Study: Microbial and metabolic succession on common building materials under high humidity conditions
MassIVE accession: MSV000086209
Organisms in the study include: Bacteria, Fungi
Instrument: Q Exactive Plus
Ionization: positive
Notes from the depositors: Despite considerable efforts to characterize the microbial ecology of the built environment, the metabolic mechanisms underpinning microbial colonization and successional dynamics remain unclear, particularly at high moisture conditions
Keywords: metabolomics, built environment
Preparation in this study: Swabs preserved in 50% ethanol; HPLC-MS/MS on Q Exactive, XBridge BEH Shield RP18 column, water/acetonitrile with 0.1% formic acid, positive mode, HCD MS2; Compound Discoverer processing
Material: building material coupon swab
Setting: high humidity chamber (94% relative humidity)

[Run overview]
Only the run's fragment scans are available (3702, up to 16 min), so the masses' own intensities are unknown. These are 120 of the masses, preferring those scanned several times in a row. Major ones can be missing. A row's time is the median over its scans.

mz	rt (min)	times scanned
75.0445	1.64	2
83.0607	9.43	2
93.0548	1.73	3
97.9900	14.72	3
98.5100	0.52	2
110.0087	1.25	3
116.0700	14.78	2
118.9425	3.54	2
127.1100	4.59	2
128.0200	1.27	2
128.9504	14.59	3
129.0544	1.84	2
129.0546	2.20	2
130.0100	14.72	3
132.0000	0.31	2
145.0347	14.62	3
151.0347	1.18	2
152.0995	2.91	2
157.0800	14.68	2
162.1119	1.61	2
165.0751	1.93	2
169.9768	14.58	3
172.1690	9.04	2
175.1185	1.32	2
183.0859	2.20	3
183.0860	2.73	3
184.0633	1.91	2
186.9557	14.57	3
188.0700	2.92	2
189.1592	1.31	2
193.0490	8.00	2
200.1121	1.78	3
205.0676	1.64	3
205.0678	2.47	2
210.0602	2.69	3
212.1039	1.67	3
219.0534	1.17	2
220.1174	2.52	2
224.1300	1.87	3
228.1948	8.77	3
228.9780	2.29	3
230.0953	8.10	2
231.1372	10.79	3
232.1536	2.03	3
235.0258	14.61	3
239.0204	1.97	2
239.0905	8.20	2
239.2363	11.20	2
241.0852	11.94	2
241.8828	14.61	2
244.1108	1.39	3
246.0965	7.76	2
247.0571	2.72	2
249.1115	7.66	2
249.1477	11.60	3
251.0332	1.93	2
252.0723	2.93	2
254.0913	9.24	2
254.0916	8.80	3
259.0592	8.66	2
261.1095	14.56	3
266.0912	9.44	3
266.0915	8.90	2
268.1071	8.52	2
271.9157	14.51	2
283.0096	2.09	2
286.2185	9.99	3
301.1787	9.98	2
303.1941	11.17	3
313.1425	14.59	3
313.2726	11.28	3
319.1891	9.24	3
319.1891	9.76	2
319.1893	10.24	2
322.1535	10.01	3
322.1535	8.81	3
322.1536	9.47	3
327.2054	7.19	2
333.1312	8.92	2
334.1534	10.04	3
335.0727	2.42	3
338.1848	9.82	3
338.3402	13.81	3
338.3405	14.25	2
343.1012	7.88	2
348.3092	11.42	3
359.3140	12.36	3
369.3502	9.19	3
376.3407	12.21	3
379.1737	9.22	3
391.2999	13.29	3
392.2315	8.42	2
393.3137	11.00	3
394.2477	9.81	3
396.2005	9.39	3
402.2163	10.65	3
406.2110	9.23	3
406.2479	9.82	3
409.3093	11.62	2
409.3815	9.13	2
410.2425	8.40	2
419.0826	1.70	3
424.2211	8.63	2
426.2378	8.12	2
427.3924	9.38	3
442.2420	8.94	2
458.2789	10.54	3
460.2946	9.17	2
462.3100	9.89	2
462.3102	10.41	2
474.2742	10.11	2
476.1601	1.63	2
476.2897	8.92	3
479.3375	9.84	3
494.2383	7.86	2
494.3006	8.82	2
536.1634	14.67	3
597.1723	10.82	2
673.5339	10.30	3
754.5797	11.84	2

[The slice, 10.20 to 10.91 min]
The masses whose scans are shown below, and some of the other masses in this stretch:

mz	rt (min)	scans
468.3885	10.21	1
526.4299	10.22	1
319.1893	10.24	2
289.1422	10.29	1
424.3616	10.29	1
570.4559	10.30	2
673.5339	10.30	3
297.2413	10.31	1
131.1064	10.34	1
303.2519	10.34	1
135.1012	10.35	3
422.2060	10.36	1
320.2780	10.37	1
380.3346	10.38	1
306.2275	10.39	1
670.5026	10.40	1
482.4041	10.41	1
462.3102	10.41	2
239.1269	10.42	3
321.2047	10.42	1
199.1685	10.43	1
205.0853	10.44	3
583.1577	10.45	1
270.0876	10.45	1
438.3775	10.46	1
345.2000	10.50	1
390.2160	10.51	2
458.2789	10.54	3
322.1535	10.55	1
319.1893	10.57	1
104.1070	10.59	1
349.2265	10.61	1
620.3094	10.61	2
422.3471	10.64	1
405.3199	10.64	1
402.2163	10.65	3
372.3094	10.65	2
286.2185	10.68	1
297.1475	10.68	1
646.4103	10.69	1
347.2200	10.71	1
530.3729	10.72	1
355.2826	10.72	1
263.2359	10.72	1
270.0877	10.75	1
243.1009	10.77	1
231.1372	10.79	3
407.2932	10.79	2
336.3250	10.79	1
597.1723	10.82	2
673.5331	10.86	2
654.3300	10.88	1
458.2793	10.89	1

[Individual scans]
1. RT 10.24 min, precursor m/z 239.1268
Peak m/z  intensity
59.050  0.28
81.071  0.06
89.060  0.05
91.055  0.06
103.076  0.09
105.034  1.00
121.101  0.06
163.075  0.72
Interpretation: Likely formula C13H18O4 ([M+H]+, ion C13H19O4+).
Possible structures for C13H18O4 [M+H]+ (probability): 2-[2-(2-methoxyethoxy)ethoxy]-1-phenylethanone, COCCOCCOCC(=O)c1ccccc1: 14%; 1-(2-hydroxypropoxy)propan-2-yl benzoate, CC(O)COCC(C)OC(=O)c1ccccc1: 9%; not listed: 77%
Fragment ions: 59.050 = C3H7O+; 81.071 = C6H9+; 89.060 = C4H9O2+; 91.055 = C7H7+; 103.076 = C5H11O2+; 105.034 = C7H5O+; 121.101 = C9H13+; 163.075 = C10H11O2+ (loss of C3H8O2)

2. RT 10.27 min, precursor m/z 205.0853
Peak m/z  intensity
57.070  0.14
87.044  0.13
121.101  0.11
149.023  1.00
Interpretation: Composition C12H13O3+; not identified further.
Fragment ions: 57.070 = C4H9+; 87.044 = C4H7O2+; 121.101 = C9H13+ (loss of C3O3); 149.023 = C8H5O3+ (loss of C4H8)

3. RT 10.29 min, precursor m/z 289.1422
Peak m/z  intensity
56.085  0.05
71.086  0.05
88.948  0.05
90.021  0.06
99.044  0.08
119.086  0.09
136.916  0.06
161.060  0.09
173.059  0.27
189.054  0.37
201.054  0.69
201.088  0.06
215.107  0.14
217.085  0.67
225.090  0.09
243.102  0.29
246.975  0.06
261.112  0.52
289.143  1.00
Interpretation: Composition C17H21O4+; not identified further.
Fragment ions: 71.086 = C5H11+; 99.044 = C5H7O2+; 119.086 = C9H11+; 161.060 = C10H9O2+; 173.059 = C11H9O2+; 189.054 = C11H9O3+; 201.054 = C12H9O3+ (loss of C5H12O); 215.107 = C14H15O2+ (loss of C3H6O2); 217.085 = C13H13O3+ (loss of C4H8O); 225.090 = C15H13O2+; 243.102 = C15H15O3+ (loss of C2H6O); 261.112 = C15H17O4+ (loss of C2H4); 289.143 = C17H21O4+ (precursor)

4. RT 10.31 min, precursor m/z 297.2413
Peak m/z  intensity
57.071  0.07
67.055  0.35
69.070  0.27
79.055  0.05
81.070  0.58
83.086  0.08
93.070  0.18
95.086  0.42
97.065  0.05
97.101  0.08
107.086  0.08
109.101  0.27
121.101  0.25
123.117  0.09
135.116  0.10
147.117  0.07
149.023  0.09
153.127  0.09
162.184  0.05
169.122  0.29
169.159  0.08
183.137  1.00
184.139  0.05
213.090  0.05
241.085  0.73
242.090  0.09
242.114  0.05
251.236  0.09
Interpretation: Composition C18H33O3+; not identified further.
Fragment ions: 57.071 = C4H9+; 67.055 = C5H7+; 69.070 = C5H9+; 79.055 = C6H7+; 81.070 = C6H9+; 83.086 = C6H11+; 93.070 = C7H9+; 95.086 = C7H11+; 97.065 = C6H9O+; 97.101 = C7H13+; 107.086 = C8H11+; 109.101 = C8H13+; 121.101 = C9H13+; 123.117 = C9H15+; 135.116 = C10H15+; 147.117 = C11H15+; 153.127 = C10H17O+; 169.122 = C10H17O2+; 169.159 = C11H21O+; 183.137 = C11H19O2+; 251.236 = C17H31O+ (loss of CH2O2)

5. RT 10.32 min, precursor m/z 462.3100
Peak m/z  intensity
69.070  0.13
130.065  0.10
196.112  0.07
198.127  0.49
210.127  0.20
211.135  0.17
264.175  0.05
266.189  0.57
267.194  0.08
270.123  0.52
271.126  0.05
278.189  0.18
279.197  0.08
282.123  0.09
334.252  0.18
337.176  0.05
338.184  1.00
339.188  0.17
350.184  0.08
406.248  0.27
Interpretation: Tentative: echinulin (C29H39N3O2, [M+H]+), C1(=O)NC(Cc2c(C(C)(C)C=C)[nH]c3c(CC=C(C)C)cc(CC=C(C)C)cc23)C(=O)NC1C, or a close isomer. Class: Organic acids and derivatives / Carboxylic acids and derivatives.
Fragment ions: 130.065 = C9H8N+; 196.112 = C14H14N+; 198.127 = C14H16N+; 210.127 = C15H16N+; 211.135 = C15H17N+•; 264.175 = C19H22N+; 266.189 = C19H24N+; 270.123 = C15H16N3O2+; 278.189 = C20H24N+; 282.123 = C16H16N3O2+; 334.252 = C24H32N+; 338.184 = C20H24N3O2+; 350.184 = C21H24N3O2+; 406.248 = C25H32N3O2+ (loss of C4H8)

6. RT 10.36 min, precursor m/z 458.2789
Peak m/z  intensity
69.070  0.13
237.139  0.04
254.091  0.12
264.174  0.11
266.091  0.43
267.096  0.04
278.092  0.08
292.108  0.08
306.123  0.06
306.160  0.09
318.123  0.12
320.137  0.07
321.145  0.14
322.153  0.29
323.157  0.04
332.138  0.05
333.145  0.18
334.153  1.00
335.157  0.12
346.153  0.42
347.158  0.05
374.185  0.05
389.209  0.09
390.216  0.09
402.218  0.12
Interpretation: Likely formula C29H35N3O2 ([M+H]+, ion C29H36N3O2+). Class: Indoles and derivatives.
Possible structures for C29H35N3O2 [M+H]+ (probability): C=CC(C)(C)c1[nH]c2c(CC=C(C)C)cc(CC=C(C)C)cc2c1C=c1nc(O)c(=C)[nH]c1=O: 9%; C=CC(C)(C)c1[nH]c2ccc(CC=C(C)C)c(CC=C(C)C)c2c1C=c1nc(O)c(=C)[nH]c1=O: 3%; not listed: 88%
Fragment ions: 69.070 = C5H9+; 237.139 = C16H17N2+; 254.091 = C14H12N3O2+; 264.174 = C19H22N+; 266.091 = C15H12N3O2+; 278.092 = C16H12N3O2+; 292.108 = C17H14N3O2+; 306.123 = C18H16N3O2+; 306.160 = C19H20N3O+; 318.123 = C19H16N3O2+; 321.145 = C19H19N3O2+•; 322.153 = C19H20N3O2+; 332.138 = C20H18N3O2+; 333.145 = C20H19N3O2+•; 334.153 = C20H20N3O2+; 346.153 = C21H20N3O2+; 374.185 = C23H24N3O2+ (loss of C6H12); 390.216 = C24H28N3O2+ (loss of C5H8); 402.218 = C25H28N3O2+ (loss of C4H8)

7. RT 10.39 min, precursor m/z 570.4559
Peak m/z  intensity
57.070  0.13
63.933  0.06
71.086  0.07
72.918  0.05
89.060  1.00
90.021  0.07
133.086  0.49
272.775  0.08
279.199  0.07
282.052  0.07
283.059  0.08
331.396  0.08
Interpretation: Likely formula C29H60O9 ([M+NH4]+, ion C29H64NO9+).
Possible structures for C29H60O9 [M+NH4]+ (probability): CCCCCCCCCCCCCOCCOCCOCCOCCOCCOCCOCCOCCO: 25%; CC(C)CCCCCCCCCCOCCOCCOCCOCCOCCOCCOCCOCCO: 3%; not listed: 72%
Fragment ions: 57.070 = C4H9+; 71.086 = C5H11+; 89.060 = C4H9O2+; 133.086 = C6H13O3+

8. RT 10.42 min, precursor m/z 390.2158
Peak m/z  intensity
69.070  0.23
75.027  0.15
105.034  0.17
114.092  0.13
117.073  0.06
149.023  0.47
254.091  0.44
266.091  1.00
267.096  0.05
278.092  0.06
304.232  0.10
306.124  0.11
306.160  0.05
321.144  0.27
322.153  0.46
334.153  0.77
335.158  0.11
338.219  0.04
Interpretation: Likely formula C24H27N3O2 ([M+H]+, ion C24H28N3O2+).
Possible structures for C24H27N3O2 [M+H]+ (probability): C=CC(C)(C)c1[nH]c2ccc(CC=C(C)C)cc2c1C=c1nc(O)c(=C)[nH]c1=O: 8%; C=CC(C)(C)c1[nH]c2c(CC=C(C)C)cccc2c1C=c1nc(O)c(=C)[nH]c1=O: 6%; C=CC(C)(C)c1[nH]c2cc(CC=C(C)C)ccc2c1C=c1nc(O)c(=C)nc1O: 6%; not listed: 80%
Fragment ions: 69.070 = C5H9+; 105.034 = C7H5O+; 114.092 = C6H12NO+; 254.091 = C14H12N3O2+; 266.091 = C15H12N3O2+; 278.092 = C16H12N3O2+; 306.124 = C18H16N3O2+ (loss of C6H12); 306.160 = C19H20N3O+ (loss of C5H8O); 334.153 = C20H20N3O2+ (loss of C4H8)

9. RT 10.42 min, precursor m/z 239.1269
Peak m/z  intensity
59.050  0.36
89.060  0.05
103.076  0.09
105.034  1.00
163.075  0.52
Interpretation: Likely formula C13H18O4 ([M+H]+, ion C13H19O4+).
Possible structures for C13H18O4 [M+H]+ (probability): 2-[2-(2-methoxyethoxy)ethoxy]-1-phenylethanone, COCCOCCOCC(=O)c1ccccc1: 14%; 1-(2-hydroxypropoxy)propan-2-yl benzoate, CC(O)COCC(C)OC(=O)c1ccccc1: 9%; not listed: 77%
Fragment ions: 59.050 = C3H7O+; 89.060 = C4H9O2+; 103.076 = C5H11O2+; 105.034 = C7H5O+; 163.075 = C10H11O2+ (loss of C3H8O2)

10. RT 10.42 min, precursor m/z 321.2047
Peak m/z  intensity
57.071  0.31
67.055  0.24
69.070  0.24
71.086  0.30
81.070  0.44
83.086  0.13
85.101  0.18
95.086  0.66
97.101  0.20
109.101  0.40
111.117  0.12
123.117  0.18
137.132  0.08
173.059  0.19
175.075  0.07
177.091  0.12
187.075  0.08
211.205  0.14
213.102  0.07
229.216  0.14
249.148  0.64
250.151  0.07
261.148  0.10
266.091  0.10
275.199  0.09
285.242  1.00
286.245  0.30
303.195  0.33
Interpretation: Composition C19H29O4+; not identified further.
Fragment ions: 57.071 = C4H9+; 67.055 = C5H7+; 69.070 = C5H9+; 71.086 = C5H11+; 81.070 = C6H9+; 83.086 = C6H11+; 85.101 = C6H13+; 95.086 = C7H11+; 97.101 = C7H13+; 109.101 = C8H13+; 111.117 = C8H15+; 123.117 = C9H15+; 137.132 = C10H17+; 173.059 = C11H9O2+; 175.075 = C11H11O2+; 177.091 = C11H13O2+; 249.148 = C15H21O3+ (loss of C4H8O); 261.148 = C16H21O3+ (loss of C3H8O); 275.199 = C18H27O2+ (loss of CH2O2); 303.195 = C19H27O3+ (loss of H2O)

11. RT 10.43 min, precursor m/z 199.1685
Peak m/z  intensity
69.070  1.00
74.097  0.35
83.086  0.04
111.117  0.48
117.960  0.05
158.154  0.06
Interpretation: Likely formula C12H22O2 ([M+H]+, ion C12H23O2+).
Fragment ions: 69.070 = C5H9+; 83.086 = C6H11+; 111.117 = C8H15+ (loss of C4H8O2)

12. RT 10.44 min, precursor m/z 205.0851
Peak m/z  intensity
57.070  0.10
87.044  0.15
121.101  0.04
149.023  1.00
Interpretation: Composition C12H13O3+; not identified further.
Fragment ions: 57.070 = C4H9+; 87.044 = C4H7O2+; 121.101 = C9H13+ (loss of C3O3); 149.023 = C8H5O3+ (loss of C4H8)

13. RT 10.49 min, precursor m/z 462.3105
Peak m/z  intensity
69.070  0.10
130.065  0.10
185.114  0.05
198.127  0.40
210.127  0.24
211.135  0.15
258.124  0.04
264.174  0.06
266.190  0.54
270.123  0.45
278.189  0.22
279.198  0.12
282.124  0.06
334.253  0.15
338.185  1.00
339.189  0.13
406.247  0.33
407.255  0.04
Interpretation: Tentative: echinulin (C29H39N3O2, [M+H]+), C=CC(C)(C)c1[nH]c2c(CC=C(C)C)cc(CC=C(C)C)cc2c1CC1NC(=O)C(C)NC1=O, or a close isomer.
Fragment ions: 130.065 = C9H8N+; 198.127 = C14H16N+; 210.127 = C15H16N+; 211.135 = C15H17N+•; 264.174 = C19H22N+; 266.190 = C19H24N+; 270.123 = C15H16N3O2+; 278.189 = C20H24N+; 279.198 = C20H25N+•; 282.124 = C16H16N3O2+; 334.253 = C24H32N+; 338.185 = C20H24N3O2+; 406.247 = C25H32N3O2+ (loss of C4H8)

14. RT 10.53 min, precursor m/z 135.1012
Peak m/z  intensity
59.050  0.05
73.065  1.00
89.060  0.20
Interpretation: Composition C6H15O3+; not identified further. Class: Organooxygen compounds.
Fragment ions: 59.050 = C3H7O+ (loss of C3H8O2); 73.065 = C4H9O+ (loss of C2H6O2); 89.060 = C4H9O2+ (loss of C2H6O)

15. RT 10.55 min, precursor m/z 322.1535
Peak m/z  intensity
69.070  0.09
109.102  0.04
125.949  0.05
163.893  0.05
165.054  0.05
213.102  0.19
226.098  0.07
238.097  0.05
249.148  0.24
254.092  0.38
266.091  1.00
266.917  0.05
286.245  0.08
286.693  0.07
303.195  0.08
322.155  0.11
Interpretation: Tentative composition C19H20N3O2+.
Fragment ions: 69.070 = C5H9+; 109.102 = C8H13+; 213.102 = C13H13N2O+; 226.098 = C13H12N3O+ (loss of C6H8O); 238.097 = C14H12N3O+ (loss of C5H8O); 254.092 = C14H12N3O2+ (loss of C5H8); 266.091 = C15H12N3O2+ (loss of C4H8); 322.155 = C19H20N3O2+ (precursor)

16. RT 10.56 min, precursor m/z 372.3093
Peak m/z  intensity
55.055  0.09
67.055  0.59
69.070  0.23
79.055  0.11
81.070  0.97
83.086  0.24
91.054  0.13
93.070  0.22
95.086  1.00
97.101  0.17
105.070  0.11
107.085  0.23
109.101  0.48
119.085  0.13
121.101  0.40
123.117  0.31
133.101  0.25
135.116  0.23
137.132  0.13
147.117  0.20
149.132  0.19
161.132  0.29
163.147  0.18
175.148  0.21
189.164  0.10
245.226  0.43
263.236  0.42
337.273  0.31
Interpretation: Lipid MG 18:2 (C21H38O4, [M+NH4]+), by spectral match. Double-bond position and branching are not determined.
Fragment ions: 79.055 = C6H7+; 81.070 = C6H9+; 83.086 = C6H11+; 91.054 = C7H7+; 93.070 = C7H9+; 95.086 = C7H11+; 97.101 = C7H13+; 105.070 = C8H9+; 107.085 = C8H11+; 109.101 = C8H13+; 119.085 = C9H11+; 121.101 = C9H13+; 123.117 = C9H15+; 133.101 = C10H13+; 135.116 = C10H15+; 137.132 = C10H17+; 147.117 = C11H15+; 149.132 = C11H17+; 161.132 = C12H17+; 163.147 = C12H19+; 175.148 = C13H19+; 189.164 = C14H21+; 245.226 = C18H29+; 263.236 = C18H31O+; 337.273 = C21H37O3+ (loss of H2O + NH3)

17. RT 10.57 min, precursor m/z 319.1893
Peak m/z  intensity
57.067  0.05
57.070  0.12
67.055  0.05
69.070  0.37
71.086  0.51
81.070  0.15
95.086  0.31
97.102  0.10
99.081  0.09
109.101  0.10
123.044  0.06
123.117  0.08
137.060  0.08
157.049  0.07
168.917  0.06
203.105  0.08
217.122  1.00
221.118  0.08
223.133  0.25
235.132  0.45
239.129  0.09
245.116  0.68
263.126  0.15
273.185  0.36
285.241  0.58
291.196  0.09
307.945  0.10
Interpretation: Composition C19H27O4+; not identified further.
Fragment ions: 57.070 = C4H9+; 67.055 = C5H7+; 69.070 = C5H9+; 71.086 = C5H11+; 81.070 = C6H9+; 95.086 = C7H11+; 97.102 = C7H13+; 99.081 = C6H11O+; 109.101 = C8H13+; 123.044 = C7H7O2+; 123.117 = C9H15+; 137.060 = C8H9O2+; 157.049 = C7H9O4+; 203.105 = C13H15O2+; 217.122 = C14H17O2+; 221.118 = C13H17O3+ (loss of C6H10O); 223.133 = C13H19O3+ (loss of C6H8O); 235.132 = C14H19O3+ (loss of C5H8O); 245.116 = C15H17O3+ (loss of C4H10O); 263.126 = C15H19O4+ (loss of C4H8); 273.185 = C18H25O2+ (loss of CH2O2); 291.196 = C18H27O3+ (loss of CO)

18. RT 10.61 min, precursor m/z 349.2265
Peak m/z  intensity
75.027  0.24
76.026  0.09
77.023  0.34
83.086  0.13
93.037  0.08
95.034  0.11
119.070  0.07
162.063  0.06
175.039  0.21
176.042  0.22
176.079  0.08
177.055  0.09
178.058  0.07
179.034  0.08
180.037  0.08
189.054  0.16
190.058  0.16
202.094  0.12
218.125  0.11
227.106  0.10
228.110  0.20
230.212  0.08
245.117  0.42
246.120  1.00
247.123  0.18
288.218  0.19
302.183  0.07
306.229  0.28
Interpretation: Small ions: 119.070 C5H11O3+, 83.086 C6H11+, 77.023 C2H5O3+.

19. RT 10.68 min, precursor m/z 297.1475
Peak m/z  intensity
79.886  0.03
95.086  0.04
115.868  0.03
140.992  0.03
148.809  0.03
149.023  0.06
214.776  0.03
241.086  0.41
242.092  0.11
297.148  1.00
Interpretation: Mass differences fit C4H8 to 241.086. Formula candidates: C19H21O3+, score 0.77. Assuming C19H21O3+: fragments: 241.086 C15H13O3+, 149.023 C8H5O3+, 95.086 C7H11+.

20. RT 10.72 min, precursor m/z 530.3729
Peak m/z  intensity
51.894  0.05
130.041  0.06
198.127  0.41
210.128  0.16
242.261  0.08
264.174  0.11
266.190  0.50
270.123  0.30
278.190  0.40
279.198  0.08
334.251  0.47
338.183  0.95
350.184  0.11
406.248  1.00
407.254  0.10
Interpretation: Likely formula C34H47N3O2 ([M+H]+, ion C34H48N3O2+). Class: Prenol lipids.
Fragment ions: 130.041 = C7H4N3+; 198.127 = C14H16N+; 210.128 = C15H16N+; 264.174 = C19H22N+; 266.190 = C19H24N+; 270.123 = C15H16N3O2+; 278.190 = C20H24N+; 334.251 = C24H32N+; 350.184 = C21H24N3O2+; 406.248 = C25H32N3O2+

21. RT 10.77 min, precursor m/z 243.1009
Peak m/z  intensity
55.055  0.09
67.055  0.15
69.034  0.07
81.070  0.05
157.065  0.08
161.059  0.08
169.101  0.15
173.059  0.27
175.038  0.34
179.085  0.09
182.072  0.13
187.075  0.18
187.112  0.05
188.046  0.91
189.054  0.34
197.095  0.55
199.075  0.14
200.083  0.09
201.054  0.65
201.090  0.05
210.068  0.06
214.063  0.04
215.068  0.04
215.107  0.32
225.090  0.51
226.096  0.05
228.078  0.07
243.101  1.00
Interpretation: Composition C15H15O3+; not identified further.
Fragment ions: 55.055 = C4H7+; 67.055 = C5H7+; 69.034 = C4H5O+; 81.070 = C6H9+; 157.065 = C11H9O+ (loss of C4H6O2); 161.059 = C10H9O2+ (loss of C5H6O); 169.101 = C13H13+ (loss of C2H2O3); 173.059 = C11H9O2+ (loss of C4H6O); 175.038 = C10H7O3+ (loss of C5H8); 179.085 = C14H11+ (loss of CH2O2 + H2O); 182.072 = C13H10O+•; 187.075 = C12H11O2+ (loss of C3H4O); 187.112 = C13H15O+ (loss of C2O2); 188.046 = C11H8O3+•; 189.054 = C11H9O3+ (loss of C4H6); 197.095 = C14H13O+ (loss of CH2O2); 199.075 = C13H11O2+ (loss of C2H4O); 201.054 = C12H9O3+ (loss of C3H6); 201.090 = C13H13O2+ (loss of C2H2O); 215.107 = C14H15O2+ (loss of CO); 225.090 = C15H13O2+ (loss of H2O); 243.101 = C15H15O3+ (precursor)

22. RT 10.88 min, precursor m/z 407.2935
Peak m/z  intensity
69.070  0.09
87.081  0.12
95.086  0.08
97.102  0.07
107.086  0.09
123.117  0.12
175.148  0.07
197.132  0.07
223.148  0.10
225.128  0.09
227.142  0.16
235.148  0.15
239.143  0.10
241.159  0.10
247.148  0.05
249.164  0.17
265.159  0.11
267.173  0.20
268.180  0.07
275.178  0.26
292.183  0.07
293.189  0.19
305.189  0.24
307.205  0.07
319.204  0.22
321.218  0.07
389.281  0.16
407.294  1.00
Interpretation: Composition C28H39O2+; not identified further. Class: Steroids and steroid derivatives.
Fragment ions: 69.070 = C5H9+; 87.081 = C5H11O+; 95.086 = C7H11+; 97.102 = C7H13+; 107.086 = C8H11+; 123.117 = C9H15+; 175.148 = C13H19+; 197.132 = C15H17+; 223.148 = C17H19+; 225.128 = C16H17O+; 227.142 = C16H19O+; 235.148 = C18H19+; 239.143 = C17H19O+; 241.159 = C17H21O+; 247.148 = C19H19+; 249.164 = C19H21+; 265.159 = C19H21O+; 267.173 = C19H23O+; 275.178 = C21H23+; 292.183 = C21H24O+•; 293.189 = C21H25O+; 305.189 = C22H25O+; 307.205 = C22H27O+; 319.204 = C23H27O+ (loss of C5H12O); 389.281 = C28H37O+ (loss of H2O); 407.294 = C28H39O2+ (precursor)

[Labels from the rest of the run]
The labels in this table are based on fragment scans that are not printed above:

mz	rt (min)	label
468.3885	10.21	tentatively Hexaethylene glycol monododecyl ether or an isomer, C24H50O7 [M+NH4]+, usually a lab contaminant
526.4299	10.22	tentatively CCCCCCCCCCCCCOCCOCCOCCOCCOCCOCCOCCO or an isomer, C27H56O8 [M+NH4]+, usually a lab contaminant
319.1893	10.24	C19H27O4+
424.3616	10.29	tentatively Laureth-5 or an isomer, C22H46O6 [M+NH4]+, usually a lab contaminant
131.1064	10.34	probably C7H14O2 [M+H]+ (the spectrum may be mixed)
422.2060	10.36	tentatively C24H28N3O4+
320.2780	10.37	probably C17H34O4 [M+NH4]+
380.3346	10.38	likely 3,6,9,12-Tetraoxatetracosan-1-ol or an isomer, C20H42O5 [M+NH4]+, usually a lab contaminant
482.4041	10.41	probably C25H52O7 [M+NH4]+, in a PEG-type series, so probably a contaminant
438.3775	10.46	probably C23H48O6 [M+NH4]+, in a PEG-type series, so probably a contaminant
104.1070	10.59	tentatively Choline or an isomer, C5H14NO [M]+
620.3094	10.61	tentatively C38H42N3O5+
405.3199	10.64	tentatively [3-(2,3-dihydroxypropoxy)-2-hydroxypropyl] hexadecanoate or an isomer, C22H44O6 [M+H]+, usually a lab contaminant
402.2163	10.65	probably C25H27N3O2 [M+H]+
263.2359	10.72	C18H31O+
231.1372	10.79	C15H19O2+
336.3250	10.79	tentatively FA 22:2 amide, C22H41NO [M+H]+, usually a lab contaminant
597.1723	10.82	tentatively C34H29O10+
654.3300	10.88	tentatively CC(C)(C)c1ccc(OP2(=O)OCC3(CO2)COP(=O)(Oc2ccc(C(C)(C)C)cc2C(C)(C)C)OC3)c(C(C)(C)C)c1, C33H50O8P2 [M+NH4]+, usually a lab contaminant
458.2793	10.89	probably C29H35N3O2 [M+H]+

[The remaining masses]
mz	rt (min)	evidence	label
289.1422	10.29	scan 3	C17H21O4+
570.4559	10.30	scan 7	probably C29H60O9 [M+NH4]+, in a PEG-type series, so probably a contaminant
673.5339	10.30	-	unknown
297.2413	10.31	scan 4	C18H33O3+
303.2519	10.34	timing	probably [M+H]+ of the molecule that gives 320.2780 (C17H34O4)
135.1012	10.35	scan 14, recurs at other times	C6H15O3+ (perhaps background, or a peak's tail)
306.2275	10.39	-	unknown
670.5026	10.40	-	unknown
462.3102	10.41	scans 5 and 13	tentatively echinulin or an isomer, C29H39N3O2 [M+H]+
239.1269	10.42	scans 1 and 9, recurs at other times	probably C13H18O4 [M+H]+ (perhaps background, or a peak's tail)
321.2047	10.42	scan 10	C19H29O4+
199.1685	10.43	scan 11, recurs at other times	probably C12H22O2 [M+H]+ (perhaps background, or a peak's tail)
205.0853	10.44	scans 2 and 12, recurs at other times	C12H13O3+ (perhaps background, or a peak's tail)
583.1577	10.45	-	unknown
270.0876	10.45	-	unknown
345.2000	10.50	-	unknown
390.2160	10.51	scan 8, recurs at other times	probably C24H27N3O2 [M+H]+ (perhaps background, or a peak's tail)
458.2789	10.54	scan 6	probably C29H35N3O2 [M+H]+
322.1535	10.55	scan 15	tentatively C19H20N3O2+
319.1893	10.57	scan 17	C19H27O4+
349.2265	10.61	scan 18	unknown
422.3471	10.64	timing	probably [M+NH4]+ of the molecule that gives 405.3199 (C22H44O6), usually a lab contaminant
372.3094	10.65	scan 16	putatively MG 18:2, C21H38O4 [M+NH4]+
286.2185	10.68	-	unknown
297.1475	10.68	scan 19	unknown
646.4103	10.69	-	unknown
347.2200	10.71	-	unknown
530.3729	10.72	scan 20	probably C34H47N3O2 [M+H]+
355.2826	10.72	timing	probably [M+H]+ of the molecule that gives 372.3094 (putatively MG 18:2)
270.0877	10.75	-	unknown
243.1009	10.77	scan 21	C15H15O3+
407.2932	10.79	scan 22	C28H39O2+
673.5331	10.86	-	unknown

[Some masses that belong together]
- At 10.37 min, 2 masses probably come from one molecule, C17H34O4: 320.2780 [M+NH4]+ and 303.2519 [M+H]+.
- At 10.64 min, 2 masses probably come from one molecule, tentatively [3-(2,3-dihydroxypropoxy)-2-hydroxypropyl] hexadecanoate or an isomer (C22H44O6), usually a lab contaminant: 405.3199 [M+H]+ and 422.3471 [M+NH4]+.
- At 10.65 min, 2 masses probably come from one molecule, putatively MG 18:2 (C21H38O4): 372.3094 [M+NH4]+ and 355.2826 [M+H]+.